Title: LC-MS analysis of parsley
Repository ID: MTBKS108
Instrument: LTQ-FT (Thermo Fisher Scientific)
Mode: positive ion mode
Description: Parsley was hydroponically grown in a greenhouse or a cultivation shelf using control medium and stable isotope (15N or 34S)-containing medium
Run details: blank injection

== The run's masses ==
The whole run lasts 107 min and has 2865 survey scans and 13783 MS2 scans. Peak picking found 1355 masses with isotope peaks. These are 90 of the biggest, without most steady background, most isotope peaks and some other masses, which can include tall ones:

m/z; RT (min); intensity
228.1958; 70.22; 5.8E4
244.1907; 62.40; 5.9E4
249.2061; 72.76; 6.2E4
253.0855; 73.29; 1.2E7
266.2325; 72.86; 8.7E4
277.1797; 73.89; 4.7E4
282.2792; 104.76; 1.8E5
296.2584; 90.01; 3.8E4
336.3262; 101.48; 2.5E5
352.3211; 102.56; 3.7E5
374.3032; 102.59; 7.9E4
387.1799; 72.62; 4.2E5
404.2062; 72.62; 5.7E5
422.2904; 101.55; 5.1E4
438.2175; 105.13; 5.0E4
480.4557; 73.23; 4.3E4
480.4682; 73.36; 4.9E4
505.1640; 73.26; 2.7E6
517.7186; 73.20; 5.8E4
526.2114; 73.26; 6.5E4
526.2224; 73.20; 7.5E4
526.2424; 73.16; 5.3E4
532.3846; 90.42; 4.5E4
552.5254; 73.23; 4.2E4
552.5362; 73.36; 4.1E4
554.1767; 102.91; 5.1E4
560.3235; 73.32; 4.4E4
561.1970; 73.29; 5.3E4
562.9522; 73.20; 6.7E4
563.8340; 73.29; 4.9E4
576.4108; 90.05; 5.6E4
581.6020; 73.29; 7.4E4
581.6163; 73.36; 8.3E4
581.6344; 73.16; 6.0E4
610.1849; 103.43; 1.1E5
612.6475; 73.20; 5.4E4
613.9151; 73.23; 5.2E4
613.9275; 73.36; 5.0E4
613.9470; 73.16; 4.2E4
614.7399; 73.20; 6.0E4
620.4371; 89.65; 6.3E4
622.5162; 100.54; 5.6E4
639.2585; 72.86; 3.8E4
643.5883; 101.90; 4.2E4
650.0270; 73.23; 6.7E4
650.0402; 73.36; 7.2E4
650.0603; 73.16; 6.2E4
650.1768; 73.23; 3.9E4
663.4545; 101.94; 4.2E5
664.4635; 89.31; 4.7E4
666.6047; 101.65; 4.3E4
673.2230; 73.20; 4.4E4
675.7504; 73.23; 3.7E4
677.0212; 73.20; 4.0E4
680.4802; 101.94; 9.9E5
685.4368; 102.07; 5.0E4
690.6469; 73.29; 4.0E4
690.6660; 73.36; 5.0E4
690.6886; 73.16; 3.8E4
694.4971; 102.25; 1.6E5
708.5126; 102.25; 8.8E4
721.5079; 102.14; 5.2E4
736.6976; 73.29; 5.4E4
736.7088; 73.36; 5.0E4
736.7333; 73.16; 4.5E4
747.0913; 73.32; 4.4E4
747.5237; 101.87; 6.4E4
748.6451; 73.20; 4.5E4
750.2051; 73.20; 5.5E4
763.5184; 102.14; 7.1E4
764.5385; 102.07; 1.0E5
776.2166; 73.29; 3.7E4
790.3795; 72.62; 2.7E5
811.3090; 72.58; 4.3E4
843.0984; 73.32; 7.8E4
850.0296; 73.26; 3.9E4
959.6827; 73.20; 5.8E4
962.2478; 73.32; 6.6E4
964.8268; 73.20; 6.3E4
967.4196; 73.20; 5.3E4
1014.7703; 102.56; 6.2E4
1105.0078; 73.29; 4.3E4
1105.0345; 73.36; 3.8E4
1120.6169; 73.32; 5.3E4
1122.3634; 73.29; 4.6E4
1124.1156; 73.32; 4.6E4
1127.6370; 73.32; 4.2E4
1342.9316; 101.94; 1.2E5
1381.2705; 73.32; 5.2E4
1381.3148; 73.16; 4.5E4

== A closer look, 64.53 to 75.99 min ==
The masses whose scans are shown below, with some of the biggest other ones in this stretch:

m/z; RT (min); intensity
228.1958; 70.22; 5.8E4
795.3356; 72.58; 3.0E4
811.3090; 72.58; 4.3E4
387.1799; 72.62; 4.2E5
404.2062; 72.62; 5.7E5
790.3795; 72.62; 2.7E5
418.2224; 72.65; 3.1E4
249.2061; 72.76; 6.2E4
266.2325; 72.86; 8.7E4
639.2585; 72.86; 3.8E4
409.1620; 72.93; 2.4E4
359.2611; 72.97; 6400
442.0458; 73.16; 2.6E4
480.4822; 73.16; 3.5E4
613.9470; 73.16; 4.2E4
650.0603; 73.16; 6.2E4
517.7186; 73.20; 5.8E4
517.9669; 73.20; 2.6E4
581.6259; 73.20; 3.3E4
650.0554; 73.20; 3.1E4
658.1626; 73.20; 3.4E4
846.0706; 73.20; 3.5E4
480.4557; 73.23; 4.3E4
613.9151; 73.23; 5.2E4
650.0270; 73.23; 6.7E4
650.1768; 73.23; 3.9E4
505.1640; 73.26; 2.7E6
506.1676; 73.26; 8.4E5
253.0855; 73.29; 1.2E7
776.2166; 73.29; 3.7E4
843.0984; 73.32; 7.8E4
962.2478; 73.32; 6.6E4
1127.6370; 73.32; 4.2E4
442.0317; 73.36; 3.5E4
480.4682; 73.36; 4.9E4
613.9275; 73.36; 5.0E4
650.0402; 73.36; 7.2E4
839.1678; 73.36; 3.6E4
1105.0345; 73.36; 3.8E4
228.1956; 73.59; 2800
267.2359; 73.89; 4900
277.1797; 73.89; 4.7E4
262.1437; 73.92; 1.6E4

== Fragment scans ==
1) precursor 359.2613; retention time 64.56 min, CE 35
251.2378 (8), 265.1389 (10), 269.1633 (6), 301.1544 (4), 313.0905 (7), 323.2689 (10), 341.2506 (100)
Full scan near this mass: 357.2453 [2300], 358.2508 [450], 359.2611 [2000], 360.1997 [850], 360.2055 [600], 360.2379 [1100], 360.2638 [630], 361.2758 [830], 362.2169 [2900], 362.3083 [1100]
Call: Tentative formulas, best first: C20H39O3S+ 0.10. Neutral losses: H2O to 341.2506.

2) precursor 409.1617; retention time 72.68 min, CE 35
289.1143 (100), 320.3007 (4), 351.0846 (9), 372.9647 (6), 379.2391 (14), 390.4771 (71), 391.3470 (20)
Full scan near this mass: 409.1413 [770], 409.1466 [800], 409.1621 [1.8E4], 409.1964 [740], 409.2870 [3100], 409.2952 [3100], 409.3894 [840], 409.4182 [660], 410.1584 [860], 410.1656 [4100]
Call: Ion formula probably C22H26NaO6+. Some main peaks are unassigned, so the spectrum may be mixed.

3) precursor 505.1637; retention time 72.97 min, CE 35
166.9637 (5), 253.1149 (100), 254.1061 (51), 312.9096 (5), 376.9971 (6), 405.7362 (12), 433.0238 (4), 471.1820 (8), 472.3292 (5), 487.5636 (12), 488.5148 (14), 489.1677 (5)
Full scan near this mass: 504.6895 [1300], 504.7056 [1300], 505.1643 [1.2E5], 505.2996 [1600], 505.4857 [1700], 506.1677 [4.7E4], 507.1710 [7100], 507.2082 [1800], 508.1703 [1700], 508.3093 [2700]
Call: Tentative formulas, best first: C24H29N2O8S+ 0.09.

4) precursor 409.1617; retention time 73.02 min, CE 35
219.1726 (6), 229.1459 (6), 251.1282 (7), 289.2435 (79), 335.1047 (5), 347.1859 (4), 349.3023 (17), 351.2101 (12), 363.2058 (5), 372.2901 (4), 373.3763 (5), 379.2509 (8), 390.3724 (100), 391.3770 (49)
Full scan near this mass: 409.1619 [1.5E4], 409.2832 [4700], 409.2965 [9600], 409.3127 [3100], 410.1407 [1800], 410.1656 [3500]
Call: Ion formula probably C22H26NaO6+. Some main peaks are unassigned, so the spectrum may be mixed. The spectrum may be mixed.

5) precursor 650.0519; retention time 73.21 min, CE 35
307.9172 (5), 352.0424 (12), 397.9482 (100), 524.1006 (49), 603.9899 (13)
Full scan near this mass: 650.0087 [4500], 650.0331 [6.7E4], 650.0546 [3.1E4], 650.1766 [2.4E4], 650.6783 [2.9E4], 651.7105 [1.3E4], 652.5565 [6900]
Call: No annotation. The spectrum may be mixed.

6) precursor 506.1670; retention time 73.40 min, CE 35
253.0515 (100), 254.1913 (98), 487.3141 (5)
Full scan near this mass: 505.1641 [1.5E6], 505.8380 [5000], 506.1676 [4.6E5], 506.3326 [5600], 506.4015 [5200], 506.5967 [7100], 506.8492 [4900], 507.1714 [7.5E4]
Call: Tentative formulas, best first: C24H28NO11+ 0.15.

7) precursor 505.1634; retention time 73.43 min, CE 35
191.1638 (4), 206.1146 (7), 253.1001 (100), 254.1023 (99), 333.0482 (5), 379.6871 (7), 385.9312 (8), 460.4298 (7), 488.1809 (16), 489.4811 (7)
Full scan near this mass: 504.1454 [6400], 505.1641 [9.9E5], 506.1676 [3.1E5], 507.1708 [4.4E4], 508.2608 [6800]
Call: Tentative formulas, best first: C24H29N2O8S+ 0.13.

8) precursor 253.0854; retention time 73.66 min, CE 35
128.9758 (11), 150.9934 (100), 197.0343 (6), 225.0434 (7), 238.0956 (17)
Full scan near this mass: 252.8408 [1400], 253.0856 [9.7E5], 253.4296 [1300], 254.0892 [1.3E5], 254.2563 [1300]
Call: Tentative formulas, best first: C8H17N2O5S+ 0.10.

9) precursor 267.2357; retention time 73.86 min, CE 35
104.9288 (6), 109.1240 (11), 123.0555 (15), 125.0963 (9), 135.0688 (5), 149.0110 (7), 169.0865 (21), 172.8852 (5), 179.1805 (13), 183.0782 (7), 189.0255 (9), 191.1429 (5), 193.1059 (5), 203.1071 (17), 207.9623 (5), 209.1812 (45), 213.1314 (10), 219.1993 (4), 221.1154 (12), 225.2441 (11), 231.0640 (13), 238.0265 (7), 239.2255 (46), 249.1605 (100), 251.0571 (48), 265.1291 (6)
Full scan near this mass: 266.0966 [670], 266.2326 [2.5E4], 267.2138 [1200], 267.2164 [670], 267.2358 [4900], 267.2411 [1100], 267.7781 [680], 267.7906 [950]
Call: Unknown.

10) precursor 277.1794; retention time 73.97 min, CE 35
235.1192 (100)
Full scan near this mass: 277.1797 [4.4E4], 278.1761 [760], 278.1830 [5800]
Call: Ion formula probably C17H25O3+. A better scan would help confirm this. Some main peaks are unassigned, so the spectrum may be mixed.

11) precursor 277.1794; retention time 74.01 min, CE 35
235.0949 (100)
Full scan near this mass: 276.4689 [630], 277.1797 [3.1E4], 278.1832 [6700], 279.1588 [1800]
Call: Ion formula probably C17H25O3+. A better scan would help confirm this. Some main peaks are unassigned, so the spectrum may be mixed.

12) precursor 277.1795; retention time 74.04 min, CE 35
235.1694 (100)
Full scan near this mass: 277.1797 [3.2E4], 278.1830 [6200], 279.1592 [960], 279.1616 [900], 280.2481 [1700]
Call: Ion formula probably C17H25O3+. Confidence 0.90.
Fragment ions:
  235.1694: C15H23O2+

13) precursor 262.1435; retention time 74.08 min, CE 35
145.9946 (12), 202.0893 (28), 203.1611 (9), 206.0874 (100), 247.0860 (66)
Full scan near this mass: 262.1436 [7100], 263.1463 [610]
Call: Ion formula probably C15H20NO3+. A better scan would help confirm this. Some main peaks are unassigned, so the spectrum may be mixed.

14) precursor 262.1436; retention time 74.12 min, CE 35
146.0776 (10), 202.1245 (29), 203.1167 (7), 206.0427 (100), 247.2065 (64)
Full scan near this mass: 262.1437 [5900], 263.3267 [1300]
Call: Ion formula probably C15H20NO3+. A better scan would help confirm this. Some main peaks are unassigned, so the spectrum may be mixed.

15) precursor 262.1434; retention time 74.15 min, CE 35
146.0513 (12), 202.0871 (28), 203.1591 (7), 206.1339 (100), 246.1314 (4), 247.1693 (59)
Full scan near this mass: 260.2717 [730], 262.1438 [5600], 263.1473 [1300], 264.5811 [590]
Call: Ion formula probably C15H20NO3+. A better scan would help confirm this. Some main peaks are unassigned, so the spectrum may be mixed.

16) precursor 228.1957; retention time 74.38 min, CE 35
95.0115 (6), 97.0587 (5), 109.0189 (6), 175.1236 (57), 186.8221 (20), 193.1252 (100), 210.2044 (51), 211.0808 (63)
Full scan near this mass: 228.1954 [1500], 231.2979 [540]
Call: Ion formula probably C13H26NO2+. Some main peaks are unassigned, so the spectrum may be mixed.

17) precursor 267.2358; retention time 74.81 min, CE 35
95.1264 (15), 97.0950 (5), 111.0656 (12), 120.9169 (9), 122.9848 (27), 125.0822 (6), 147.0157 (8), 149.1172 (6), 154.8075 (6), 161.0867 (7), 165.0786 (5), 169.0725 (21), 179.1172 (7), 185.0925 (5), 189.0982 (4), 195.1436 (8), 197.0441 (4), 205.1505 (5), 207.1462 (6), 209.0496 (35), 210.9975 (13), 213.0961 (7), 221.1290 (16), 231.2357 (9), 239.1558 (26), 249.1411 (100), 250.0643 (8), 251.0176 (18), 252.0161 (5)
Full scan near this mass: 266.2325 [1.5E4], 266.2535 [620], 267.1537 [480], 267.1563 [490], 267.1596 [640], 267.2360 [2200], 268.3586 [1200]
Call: No annotation.

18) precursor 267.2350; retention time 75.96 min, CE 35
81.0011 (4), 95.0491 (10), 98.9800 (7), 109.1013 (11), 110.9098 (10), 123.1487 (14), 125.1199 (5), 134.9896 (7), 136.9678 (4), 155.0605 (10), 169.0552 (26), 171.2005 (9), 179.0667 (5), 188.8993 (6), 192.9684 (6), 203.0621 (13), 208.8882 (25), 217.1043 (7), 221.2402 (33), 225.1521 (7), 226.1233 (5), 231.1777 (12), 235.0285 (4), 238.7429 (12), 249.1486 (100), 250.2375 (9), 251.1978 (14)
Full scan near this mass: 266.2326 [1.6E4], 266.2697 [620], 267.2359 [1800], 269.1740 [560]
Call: Unassigned.

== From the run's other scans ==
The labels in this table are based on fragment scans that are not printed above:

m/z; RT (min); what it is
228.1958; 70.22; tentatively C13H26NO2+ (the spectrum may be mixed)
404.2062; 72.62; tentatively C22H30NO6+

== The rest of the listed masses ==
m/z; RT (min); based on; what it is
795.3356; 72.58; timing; probably [2M+Na]+ of the molecule that gives 404.2062 (tentatively C22H26O6)
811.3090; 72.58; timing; probably [2M+K]+ of the molecule that gives 404.2062 (tentatively C22H26O6)
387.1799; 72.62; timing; probably [M+H]+ of the molecule that gives 404.2062 (tentatively C22H26O6)
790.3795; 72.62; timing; probably [2M+NH4]+ of the molecule that gives 404.2062 (tentatively C22H26O6)
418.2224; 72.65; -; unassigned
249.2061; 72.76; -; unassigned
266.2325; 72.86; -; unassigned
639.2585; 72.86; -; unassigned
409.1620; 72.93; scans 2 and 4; tentatively C22H26NaO6+ (the spectrum may be mixed)
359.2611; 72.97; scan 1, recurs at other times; unassigned (perhaps background, or a peak's tail)
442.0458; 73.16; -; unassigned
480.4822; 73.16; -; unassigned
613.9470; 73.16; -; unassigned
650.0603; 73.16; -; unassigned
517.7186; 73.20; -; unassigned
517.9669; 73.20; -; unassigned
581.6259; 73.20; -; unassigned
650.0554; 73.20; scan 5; unassigned
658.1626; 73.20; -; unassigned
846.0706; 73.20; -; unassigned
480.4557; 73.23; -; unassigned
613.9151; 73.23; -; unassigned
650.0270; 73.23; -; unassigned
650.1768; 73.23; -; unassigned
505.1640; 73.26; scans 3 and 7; unassigned
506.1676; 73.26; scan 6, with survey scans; probably an isotope peak of 505.1640
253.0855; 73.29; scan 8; unassigned
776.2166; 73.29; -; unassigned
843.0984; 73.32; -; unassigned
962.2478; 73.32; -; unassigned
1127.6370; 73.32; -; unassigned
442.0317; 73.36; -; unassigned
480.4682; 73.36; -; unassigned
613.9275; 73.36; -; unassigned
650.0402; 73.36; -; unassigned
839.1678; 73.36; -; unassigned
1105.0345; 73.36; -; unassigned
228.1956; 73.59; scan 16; tentatively C13H26NO2+ (the spectrum may be mixed)
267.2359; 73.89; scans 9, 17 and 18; unassigned
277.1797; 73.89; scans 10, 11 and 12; tentatively C17H25O3+ (the spectrum may be mixed)
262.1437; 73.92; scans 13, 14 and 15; tentatively C15H20NO3+ (the spectrum may be mixed)

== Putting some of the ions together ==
- At 72.62 min, 5 masses probably come from one molecule, C22H26O6: 404.2062 [M+NH4]+, 387.1799 [M+H]+, 795.3356 [2M+Na]+, 790.3795 [2M+NH4]+ and 811.3090 [2M+K]+.